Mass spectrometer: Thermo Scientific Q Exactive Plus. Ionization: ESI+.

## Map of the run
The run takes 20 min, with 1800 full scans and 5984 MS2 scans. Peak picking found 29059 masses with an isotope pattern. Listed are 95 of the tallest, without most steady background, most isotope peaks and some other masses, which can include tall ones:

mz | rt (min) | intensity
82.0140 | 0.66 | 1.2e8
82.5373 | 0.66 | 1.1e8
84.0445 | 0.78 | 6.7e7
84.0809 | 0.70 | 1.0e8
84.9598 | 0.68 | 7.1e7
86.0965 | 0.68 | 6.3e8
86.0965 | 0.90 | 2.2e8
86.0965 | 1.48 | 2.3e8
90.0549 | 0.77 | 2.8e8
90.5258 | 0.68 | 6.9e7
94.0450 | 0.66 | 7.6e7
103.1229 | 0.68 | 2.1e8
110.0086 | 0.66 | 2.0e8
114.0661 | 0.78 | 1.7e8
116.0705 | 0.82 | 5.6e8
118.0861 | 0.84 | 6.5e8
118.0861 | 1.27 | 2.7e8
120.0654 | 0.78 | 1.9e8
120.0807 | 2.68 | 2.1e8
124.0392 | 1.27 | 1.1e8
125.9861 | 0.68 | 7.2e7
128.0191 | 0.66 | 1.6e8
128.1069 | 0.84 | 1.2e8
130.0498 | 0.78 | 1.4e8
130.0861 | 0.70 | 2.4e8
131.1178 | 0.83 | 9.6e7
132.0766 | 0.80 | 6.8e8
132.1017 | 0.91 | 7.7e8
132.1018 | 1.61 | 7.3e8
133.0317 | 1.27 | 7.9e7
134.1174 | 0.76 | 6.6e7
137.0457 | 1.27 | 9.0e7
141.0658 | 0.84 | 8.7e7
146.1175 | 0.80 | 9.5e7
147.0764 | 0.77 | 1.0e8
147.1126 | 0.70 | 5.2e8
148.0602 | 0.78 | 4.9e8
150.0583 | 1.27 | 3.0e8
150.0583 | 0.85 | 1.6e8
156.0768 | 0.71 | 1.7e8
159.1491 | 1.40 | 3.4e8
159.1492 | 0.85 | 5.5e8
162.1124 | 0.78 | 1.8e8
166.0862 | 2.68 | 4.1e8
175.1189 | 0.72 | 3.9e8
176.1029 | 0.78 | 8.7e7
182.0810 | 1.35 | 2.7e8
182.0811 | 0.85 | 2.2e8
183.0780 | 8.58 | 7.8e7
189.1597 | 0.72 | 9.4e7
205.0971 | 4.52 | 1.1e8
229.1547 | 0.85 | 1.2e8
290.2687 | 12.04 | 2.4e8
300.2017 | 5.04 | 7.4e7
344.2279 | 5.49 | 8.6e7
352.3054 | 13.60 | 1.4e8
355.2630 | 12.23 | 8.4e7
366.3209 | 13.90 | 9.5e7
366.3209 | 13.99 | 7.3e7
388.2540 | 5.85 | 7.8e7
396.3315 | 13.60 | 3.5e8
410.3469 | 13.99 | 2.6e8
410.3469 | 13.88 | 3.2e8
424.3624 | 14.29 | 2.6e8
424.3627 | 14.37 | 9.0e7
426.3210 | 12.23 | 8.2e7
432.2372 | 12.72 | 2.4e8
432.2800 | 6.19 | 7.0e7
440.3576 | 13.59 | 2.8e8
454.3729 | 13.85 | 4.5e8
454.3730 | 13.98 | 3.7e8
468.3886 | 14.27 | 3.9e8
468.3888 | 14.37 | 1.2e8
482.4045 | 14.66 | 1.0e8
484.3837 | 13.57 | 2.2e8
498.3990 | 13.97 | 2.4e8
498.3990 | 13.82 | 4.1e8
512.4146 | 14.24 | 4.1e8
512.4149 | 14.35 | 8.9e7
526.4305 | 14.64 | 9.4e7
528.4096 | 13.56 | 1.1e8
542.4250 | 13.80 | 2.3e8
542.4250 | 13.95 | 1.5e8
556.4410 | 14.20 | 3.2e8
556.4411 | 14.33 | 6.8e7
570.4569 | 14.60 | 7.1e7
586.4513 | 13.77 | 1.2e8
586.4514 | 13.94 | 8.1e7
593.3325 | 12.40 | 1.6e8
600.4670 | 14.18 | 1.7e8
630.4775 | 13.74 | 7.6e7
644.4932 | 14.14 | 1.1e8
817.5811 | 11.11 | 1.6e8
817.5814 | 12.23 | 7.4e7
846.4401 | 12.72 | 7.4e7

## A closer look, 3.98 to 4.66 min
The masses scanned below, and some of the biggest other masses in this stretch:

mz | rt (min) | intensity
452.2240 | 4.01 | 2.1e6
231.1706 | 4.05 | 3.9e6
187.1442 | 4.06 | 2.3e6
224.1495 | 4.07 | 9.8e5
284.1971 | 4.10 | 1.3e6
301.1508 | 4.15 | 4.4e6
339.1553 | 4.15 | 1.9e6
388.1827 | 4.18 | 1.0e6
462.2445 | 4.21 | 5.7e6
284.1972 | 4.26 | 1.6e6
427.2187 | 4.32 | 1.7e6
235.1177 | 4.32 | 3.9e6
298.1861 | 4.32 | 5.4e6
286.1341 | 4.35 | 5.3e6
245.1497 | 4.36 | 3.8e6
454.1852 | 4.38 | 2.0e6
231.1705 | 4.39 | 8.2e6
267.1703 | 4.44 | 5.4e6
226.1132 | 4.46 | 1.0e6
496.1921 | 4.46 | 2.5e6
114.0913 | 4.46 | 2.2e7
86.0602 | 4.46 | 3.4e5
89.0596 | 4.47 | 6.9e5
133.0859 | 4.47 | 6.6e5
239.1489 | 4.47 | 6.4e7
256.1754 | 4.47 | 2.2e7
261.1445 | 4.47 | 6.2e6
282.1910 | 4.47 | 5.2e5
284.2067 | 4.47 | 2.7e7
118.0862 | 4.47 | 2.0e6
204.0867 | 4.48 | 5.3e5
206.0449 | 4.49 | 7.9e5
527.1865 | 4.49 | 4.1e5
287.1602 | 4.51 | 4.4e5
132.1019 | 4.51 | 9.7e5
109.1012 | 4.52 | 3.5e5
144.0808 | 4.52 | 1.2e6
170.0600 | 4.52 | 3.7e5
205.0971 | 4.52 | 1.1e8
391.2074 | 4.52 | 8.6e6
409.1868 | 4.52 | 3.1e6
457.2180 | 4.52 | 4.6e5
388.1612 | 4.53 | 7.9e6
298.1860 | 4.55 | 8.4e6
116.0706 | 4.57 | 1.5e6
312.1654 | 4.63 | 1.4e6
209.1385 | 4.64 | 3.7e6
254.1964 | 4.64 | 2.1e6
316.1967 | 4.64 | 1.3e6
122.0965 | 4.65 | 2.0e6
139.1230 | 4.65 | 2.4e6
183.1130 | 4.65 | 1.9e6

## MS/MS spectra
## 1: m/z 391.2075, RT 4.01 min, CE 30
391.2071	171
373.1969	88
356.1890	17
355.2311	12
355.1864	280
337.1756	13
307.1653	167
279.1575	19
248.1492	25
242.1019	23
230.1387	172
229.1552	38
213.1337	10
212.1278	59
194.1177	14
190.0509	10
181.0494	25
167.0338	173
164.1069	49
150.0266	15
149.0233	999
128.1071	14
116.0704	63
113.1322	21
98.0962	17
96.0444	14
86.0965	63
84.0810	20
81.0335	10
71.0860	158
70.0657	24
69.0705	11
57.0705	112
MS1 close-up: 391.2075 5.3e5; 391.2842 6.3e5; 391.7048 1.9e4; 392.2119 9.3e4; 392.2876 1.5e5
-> Ion formula probably C17H31N2O8+. The spectrum may be mixed.
Annotated peaks:
  391.2071 = C17H31N2O8+ (precursor)
  373.1969 = C17H29N2O7+ (loss of H2O)
  355.1864 = C17H27N2O6+ (loss of 2 H2O)
  307.1653 = C16H23N2O4+
  230.1387 = C11H20NO4+
  212.1278 = C11H18NO3+
  167.0338 = C8H7O4+
  164.1069 = C10H14NO+
  149.0233 = C8H5O3+
  116.0704 = C5H10NO2+
  86.0965 = C5H12N+
  71.0860 = C5H11+
  57.0705 = C4H9+

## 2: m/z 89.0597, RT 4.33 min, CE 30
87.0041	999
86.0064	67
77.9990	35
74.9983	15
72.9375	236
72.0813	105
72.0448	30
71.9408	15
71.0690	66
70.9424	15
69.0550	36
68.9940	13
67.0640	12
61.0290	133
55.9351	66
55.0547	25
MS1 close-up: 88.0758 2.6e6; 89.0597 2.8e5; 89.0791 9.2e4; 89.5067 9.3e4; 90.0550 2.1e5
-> Likely formula C4H8O2 ([M+H]+, ion C4H9O2+). Some main peaks are unassigned, so the spectrum may be mixed.

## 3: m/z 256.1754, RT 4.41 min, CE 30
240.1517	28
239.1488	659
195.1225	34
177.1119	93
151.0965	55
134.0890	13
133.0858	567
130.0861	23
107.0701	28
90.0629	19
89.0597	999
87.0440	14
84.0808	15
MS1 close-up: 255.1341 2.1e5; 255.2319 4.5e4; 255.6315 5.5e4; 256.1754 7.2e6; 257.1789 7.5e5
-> C10H22O6, seen as [M+NH4]+; assigned to pentaethylene glycol, OCCOCCOCCOCCOCCO. Likely class: Organooxygen compounds.
Possible structures for C10H22O6 [M+NH4]+ (probability):
  0.91 pentaethylene glycol, OCCOCCOCCOCCOCCO
  0.09 other
Annotated peaks:
  239.1488 = C10H23O6+ (loss of NH3)
  177.1119 = C8H17O4+ (*CCOCCOCCOCCO)
  151.0965 = C6H15O4+ (*OCCOCCOCCO)
  89.0597 = C4H9O2+ (*CCOCCO)

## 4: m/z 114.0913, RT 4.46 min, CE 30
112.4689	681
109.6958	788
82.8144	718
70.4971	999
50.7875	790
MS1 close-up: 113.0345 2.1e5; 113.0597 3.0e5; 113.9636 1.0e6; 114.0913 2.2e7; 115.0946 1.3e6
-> Ion formula probably C6H12NO+. This scan alone may not settle the call. Some main peaks are unassigned, so the spectrum may be mixed.

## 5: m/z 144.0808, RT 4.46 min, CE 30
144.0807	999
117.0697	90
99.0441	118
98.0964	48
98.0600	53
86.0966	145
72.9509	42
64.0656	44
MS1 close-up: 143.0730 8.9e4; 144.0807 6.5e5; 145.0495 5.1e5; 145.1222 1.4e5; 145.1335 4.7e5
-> The ion is C10H10N+. This scan alone may not settle the call.

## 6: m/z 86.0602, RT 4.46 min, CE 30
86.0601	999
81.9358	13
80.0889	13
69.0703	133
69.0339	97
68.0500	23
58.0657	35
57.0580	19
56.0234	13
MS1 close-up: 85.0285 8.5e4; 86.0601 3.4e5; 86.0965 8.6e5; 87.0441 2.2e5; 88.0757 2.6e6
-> Likely formula C4H7NO ([M+H]+, ion C4H8NO+). The spectrum may be mixed.
Possible structures (probability):
  0.12 2-Pyrrolidinone, OC1=NCCC1 as [M+H]+
  0.04 gamma-Aminobutyric acid, NCCCC(=O)O as [M+H-H2O]+
  0.84 other
Annotated peaks:
  86.0601 = C4H8NO+ (precursor)
  69.0339 = C4H5O+ (loss of NH3)
  68.0500 = C4H6N+ (loss of H2O)
  58.0657 = C3H8N+ (loss of CO)

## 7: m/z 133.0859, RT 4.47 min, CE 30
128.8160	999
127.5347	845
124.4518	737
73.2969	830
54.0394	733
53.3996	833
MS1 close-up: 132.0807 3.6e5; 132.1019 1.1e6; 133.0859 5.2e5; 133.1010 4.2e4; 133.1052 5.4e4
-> Ion formula probably C6H13O3+. This scan alone may not settle the call. Some main peaks are unassigned, so the spectrum may be mixed.

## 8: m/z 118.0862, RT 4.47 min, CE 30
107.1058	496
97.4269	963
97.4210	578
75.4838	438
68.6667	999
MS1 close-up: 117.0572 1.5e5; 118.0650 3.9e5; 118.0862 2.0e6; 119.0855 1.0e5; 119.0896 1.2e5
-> Ion formula probably C5H12NO2+. This scan alone may not settle the call. Some main peaks are unassigned, so the spectrum may be mixed.

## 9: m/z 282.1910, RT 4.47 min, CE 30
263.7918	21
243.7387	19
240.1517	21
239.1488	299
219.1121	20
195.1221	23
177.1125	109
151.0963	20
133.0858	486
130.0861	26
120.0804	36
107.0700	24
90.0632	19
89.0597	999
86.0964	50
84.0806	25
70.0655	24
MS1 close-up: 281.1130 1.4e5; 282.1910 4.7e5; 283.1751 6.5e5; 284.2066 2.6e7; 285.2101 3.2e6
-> Likely formula C12H24O6 ([M+NH4]+, ion C12H28NO6+).
Possible structures for C12H24O6 [M+NH4]+ (probability):
  0.54 18-Crown-6, C1COCCOCCOCCOCCOCCO1
  0.46 other
Annotated peaks:
  239.1488 = C10H23O6+ (loss of C2H5N)
  177.1125 = C8H17O4+
  89.0597 = C4H9O2+

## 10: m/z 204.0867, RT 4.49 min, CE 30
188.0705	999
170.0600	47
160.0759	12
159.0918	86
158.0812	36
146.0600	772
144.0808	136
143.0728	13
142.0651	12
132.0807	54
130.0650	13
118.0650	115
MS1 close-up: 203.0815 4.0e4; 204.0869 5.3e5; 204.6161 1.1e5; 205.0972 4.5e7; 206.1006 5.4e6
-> Not annotated.

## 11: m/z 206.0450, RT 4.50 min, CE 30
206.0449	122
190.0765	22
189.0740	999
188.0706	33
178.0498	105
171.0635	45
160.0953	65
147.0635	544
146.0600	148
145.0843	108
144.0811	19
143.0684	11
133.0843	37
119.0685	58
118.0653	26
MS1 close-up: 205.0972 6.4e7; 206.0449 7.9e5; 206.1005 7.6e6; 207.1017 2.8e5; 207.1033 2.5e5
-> Ion formula probably C10H8NO4+. The call may need more than this one scan. Some main peaks are unassigned, so the spectrum may be mixed. The spectrum may be mixed.

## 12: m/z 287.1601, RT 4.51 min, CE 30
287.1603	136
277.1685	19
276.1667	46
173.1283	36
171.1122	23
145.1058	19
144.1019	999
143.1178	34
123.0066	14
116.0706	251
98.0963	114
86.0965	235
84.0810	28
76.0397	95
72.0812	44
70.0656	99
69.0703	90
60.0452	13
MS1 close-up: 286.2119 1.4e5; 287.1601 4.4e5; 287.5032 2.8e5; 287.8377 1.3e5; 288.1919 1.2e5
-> Likely formula C13H22N2O5 ([M+H]+, ion C13H23N2O5+). Likely class: Carboxylic acids and derivatives.
Annotated peaks:
  287.1603 = C13H23N2O5+ (precursor)
  144.1019 = C7H14NO2+
  116.0706 = C5H10NO2+
  98.0963 = C6H12N+
  86.0965 = C5H12N+
  76.0397 = C2H6NO2+
  72.0812 = C4H10N+
  70.0656 = C4H8N+
  69.0703 = C5H9+

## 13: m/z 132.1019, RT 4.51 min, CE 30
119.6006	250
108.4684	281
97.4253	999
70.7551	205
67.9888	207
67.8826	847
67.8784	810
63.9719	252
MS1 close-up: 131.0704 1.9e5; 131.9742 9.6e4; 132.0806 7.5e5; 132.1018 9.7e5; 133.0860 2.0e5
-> The ion is C6H14NO2+. Some main peaks are unassigned, so the spectrum may be mixed.

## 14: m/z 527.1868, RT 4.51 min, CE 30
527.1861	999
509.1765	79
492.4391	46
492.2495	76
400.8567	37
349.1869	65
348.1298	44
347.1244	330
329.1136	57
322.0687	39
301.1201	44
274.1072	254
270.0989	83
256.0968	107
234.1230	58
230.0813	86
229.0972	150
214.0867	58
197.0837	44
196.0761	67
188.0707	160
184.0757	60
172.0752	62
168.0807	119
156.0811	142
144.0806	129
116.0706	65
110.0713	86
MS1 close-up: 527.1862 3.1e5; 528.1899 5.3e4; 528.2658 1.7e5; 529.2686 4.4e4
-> Formula candidates: C23H31N2O12+ 0.64. If right, neutral C23H30N2O12, [M+H]+. Under C23H31N2O12+: assigned product ions: 509.1765 C23H29N2O11+, 347.1244 C17H19N2O6+, 329.1136 C17H17N2O5+, 274.1072 C15H16NO4+, 256.0968 C15H14NO3+, 230.0813 C13H12NO3+, 229.0972 C13H13N2O2+, 214.0867 C13H12NO2+, 196.0761 C13H10NO+, 188.0707 C11H10NO2+, 184.0757 C12H10NO+, 172.0752 C11H10NO+, 168.0807 C12H10N+, 156.0811 C11H10N+, 144.0806 C10H10N+, 116.0706 C5H10NO2+. Losses from the precursor: H2O to 509.1765, C6H12O6 to 347.1244.

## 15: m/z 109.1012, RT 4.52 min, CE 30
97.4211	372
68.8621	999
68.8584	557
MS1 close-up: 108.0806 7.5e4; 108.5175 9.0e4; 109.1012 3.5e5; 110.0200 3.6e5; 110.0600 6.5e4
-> Ion formula probably C8H13+. May be an in-source fragment. Some main peaks are unassigned, so the spectrum may be mixed.

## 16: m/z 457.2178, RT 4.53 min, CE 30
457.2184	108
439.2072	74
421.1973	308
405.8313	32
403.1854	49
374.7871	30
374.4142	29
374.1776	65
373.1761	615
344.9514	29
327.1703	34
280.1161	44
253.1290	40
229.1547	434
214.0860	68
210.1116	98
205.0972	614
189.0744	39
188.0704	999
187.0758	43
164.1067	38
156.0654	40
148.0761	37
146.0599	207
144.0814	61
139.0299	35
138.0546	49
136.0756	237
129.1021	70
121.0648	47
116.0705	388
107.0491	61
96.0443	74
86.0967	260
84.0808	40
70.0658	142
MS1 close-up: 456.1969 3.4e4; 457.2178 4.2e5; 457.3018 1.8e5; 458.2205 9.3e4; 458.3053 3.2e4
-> Ion C21H33N2O9+; neutral C21H32N2O9, RDBE 7; structure open.
Annotated peaks:
  457.2184 = C21H33N2O9+ (precursor)
  439.2072 = C21H31N2O8+ (loss of H2O)
  421.1973 = C21H29N2O7+ (loss of 2 H2O)
  403.1854 = C21H27N2O6+ (loss of 3 H2O)
  373.1761 = C20H25N2O5+
  253.1290 = C10H21O7+
  229.1547 = C11H21N2O3+
  214.0860 = C13H12NO2+
  210.1116 = C11H16NO3+
  205.0972 = C11H13N2O2+
  188.0704 = C11H10NO2+
  187.0758 = C12H11O2+
  156.0654 = C7H10NO3+
  146.0599 = C9H8NO+
  144.0814 = C10H10N+
  138.0546 = C7H8NO2+
  136.0756 = C8H10NO+
  129.1021 = C6H13N2O+
  121.0648 = C8H9O+
  116.0705 = C5H10NO2+
  107.0491 = C7H7O+
  96.0443 = C5H6NO+
  86.0967 = C5H12N+
  84.0808 = C5H10N+
  70.0658 = C4H8N+

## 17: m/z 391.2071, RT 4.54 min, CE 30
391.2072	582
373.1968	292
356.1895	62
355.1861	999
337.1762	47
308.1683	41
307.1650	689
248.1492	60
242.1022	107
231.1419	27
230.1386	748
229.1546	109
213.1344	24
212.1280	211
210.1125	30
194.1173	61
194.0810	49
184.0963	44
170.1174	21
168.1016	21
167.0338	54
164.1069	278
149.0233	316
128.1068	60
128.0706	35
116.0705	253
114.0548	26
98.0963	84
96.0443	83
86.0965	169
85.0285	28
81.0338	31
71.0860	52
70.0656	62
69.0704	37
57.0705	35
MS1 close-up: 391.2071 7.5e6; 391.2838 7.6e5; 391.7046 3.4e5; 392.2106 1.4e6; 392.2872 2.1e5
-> Likely formula C17H30N2O8 ([M+H]+, ion C17H31N2O8+). Likely class: Carboxylic acids and derivatives.
Possible structures for C17H30N2O8 [M+H]+ (probability):
  0.15 CC(C)CC(NCC(=O)C(O)C(O)C(O)CO)C(=O)N1CCCC1C(=O)O (in silico)
  0.85 other
Annotated peaks:
  391.2072 = C17H31N2O8+ (precursor)
  373.1968 = C17H29N2O7+ (loss of H2O)
  355.1861 = C17H27N2O6+ (loss of 2 H2O)
  337.1762 = C17H25N2O5+ (loss of 3 H2O)
  307.1650 = C16H23N2O4+
  248.1492 = C11H22NO5+
  242.1022 = C11H16NO5+
  230.1386 = C11H20NO4+
  229.1546 = C11H21N2O3+
  212.1280 = C11H18NO3+
  194.1173 = C11H16NO2+
  194.0810 = C10H12NO3+
  184.0963 = C9H14NO3+
  167.0338 = C8H7O4+
  164.1069 = C10H14NO+
  149.0233 = C8H5O3+
  128.1068 = C7H14NO+
  116.0705 = C5H10NO2+
  98.0963 = C6H12N+
  96.0443 = C5H6NO+
  86.0965 = C5H12N+
  71.0860 = C5H11+
  70.0656 = C4H8N+

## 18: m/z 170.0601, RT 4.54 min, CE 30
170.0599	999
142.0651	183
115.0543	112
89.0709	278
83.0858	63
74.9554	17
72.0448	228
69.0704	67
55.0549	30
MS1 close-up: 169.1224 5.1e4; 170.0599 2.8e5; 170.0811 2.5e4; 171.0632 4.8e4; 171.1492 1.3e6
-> The ion is C11H8NO+. May be an in-source fragment.

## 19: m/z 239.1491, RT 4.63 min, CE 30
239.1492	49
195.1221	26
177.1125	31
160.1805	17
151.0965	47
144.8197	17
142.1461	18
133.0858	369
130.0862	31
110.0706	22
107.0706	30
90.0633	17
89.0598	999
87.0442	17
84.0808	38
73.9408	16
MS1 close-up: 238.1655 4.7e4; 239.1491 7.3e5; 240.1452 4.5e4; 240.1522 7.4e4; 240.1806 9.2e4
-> This mass peaks at the same time as that of scan 3, and together they fit one molecule, C10H22O6, as [M+NH4]+ there and [M+H]+ here. Likely pentaethylene glycol, OCCOCCOCCOCCOCCO (C10H22O6, [M+H]+). Likely class: Organooxygen compounds.
Possible structures for C10H22O6 [M+H]+ (probability):
  0.83 pentaethylene glycol, OCCOCCOCCOCCOCCO
  0.17 other
Annotated peaks:
  239.1492 = C10H23O6+ (precursor)
  151.0965 = C6H15O4+ (*OCCOCCOCCO)
  89.0598 = C4H9O2+ (*CCOCCO)

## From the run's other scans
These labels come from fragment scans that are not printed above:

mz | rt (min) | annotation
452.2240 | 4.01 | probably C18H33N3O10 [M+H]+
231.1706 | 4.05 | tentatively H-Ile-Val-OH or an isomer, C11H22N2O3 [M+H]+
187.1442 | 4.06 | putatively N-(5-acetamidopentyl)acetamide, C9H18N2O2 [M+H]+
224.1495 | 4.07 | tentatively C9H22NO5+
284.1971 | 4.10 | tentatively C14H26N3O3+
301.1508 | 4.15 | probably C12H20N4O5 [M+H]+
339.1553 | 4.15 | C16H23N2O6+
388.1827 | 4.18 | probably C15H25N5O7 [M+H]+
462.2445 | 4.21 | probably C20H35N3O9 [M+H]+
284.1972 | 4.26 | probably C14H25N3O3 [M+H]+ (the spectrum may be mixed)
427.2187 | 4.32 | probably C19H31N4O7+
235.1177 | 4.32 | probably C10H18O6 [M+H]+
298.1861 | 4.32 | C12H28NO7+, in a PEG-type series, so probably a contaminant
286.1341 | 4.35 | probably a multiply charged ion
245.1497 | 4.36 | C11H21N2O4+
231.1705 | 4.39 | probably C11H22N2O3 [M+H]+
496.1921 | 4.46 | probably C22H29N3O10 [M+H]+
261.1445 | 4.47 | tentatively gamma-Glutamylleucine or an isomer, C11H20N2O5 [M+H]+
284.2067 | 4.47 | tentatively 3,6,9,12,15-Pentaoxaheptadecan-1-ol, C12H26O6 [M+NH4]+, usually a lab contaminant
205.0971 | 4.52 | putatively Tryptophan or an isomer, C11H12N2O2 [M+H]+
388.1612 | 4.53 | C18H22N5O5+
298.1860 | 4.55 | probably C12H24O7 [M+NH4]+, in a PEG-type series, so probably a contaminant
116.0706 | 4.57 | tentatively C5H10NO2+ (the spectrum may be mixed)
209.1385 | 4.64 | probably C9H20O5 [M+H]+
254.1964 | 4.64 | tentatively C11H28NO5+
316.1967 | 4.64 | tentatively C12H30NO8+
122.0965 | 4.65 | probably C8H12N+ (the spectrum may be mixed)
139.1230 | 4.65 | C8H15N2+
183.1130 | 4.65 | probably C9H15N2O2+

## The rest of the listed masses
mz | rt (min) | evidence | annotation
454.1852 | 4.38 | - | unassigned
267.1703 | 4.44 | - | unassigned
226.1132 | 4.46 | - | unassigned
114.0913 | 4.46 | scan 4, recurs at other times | tentatively C6H12NO+ (the spectrum may be mixed) (perhaps background, or a peak's tail)
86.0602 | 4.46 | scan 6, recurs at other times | probably C4H7NO [M+H]+ (the spectrum may be mixed) (perhaps background, or a peak's tail)
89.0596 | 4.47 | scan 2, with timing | C4H9O2+, probably an in-source fragment of the molecule that gives 239.1489 (likely pentaethylene glycol), usually a lab contaminant
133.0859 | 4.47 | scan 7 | tentatively C6H13O3+ (the spectrum may be mixed)
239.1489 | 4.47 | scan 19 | likely pentaethylene glycol, C10H22O6 [M+H]+, usually a lab contaminant
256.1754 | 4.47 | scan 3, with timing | probably [M+NH4]+ of the molecule that gives 239.1489 (likely pentaethylene glycol), usually a lab contaminant
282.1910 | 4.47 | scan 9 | probably C12H24O6 [M+NH4]+
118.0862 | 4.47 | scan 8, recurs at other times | tentatively C5H12NO2+ (the spectrum may be mixed) (perhaps background, or a peak's tail)
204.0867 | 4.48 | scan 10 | unassigned
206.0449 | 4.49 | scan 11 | tentatively C10H8NO4+ (the spectrum may be mixed)
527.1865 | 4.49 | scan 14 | unassigned
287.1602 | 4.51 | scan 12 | probably C13H22N2O5 [M+H]+
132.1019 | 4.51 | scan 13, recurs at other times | probably C6H14NO2+ (the spectrum may be mixed) (perhaps background, or a peak's tail)
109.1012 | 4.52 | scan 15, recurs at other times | tentatively C8H13+ (the spectrum may be mixed) (perhaps background, or a peak's tail)
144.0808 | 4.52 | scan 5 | probably C10H10N+
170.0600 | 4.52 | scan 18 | probably C11H8NO+
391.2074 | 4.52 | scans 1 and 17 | probably C17H30N2O8 [M+H]+
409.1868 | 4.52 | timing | probably [2M+H]+ of the molecule that gives 205.0971 (putatively Tryptophan or an isomer)
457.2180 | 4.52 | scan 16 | C21H33N2O9+
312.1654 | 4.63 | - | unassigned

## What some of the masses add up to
- At 4.47 min, 3 masses probably come from one molecule, likely pentaethylene glycol (C10H22O6), usually a lab contaminant: 239.1489 [M+H]+, 256.1754 [M+NH4]+ and 89.0596 fragment.
- At 4.52 min, 2 masses probably come from one molecule, putatively Tryptophan or an isomer (C11H12N2O2): 205.0971 [M+H]+ and 409.1868 [2M+H]+.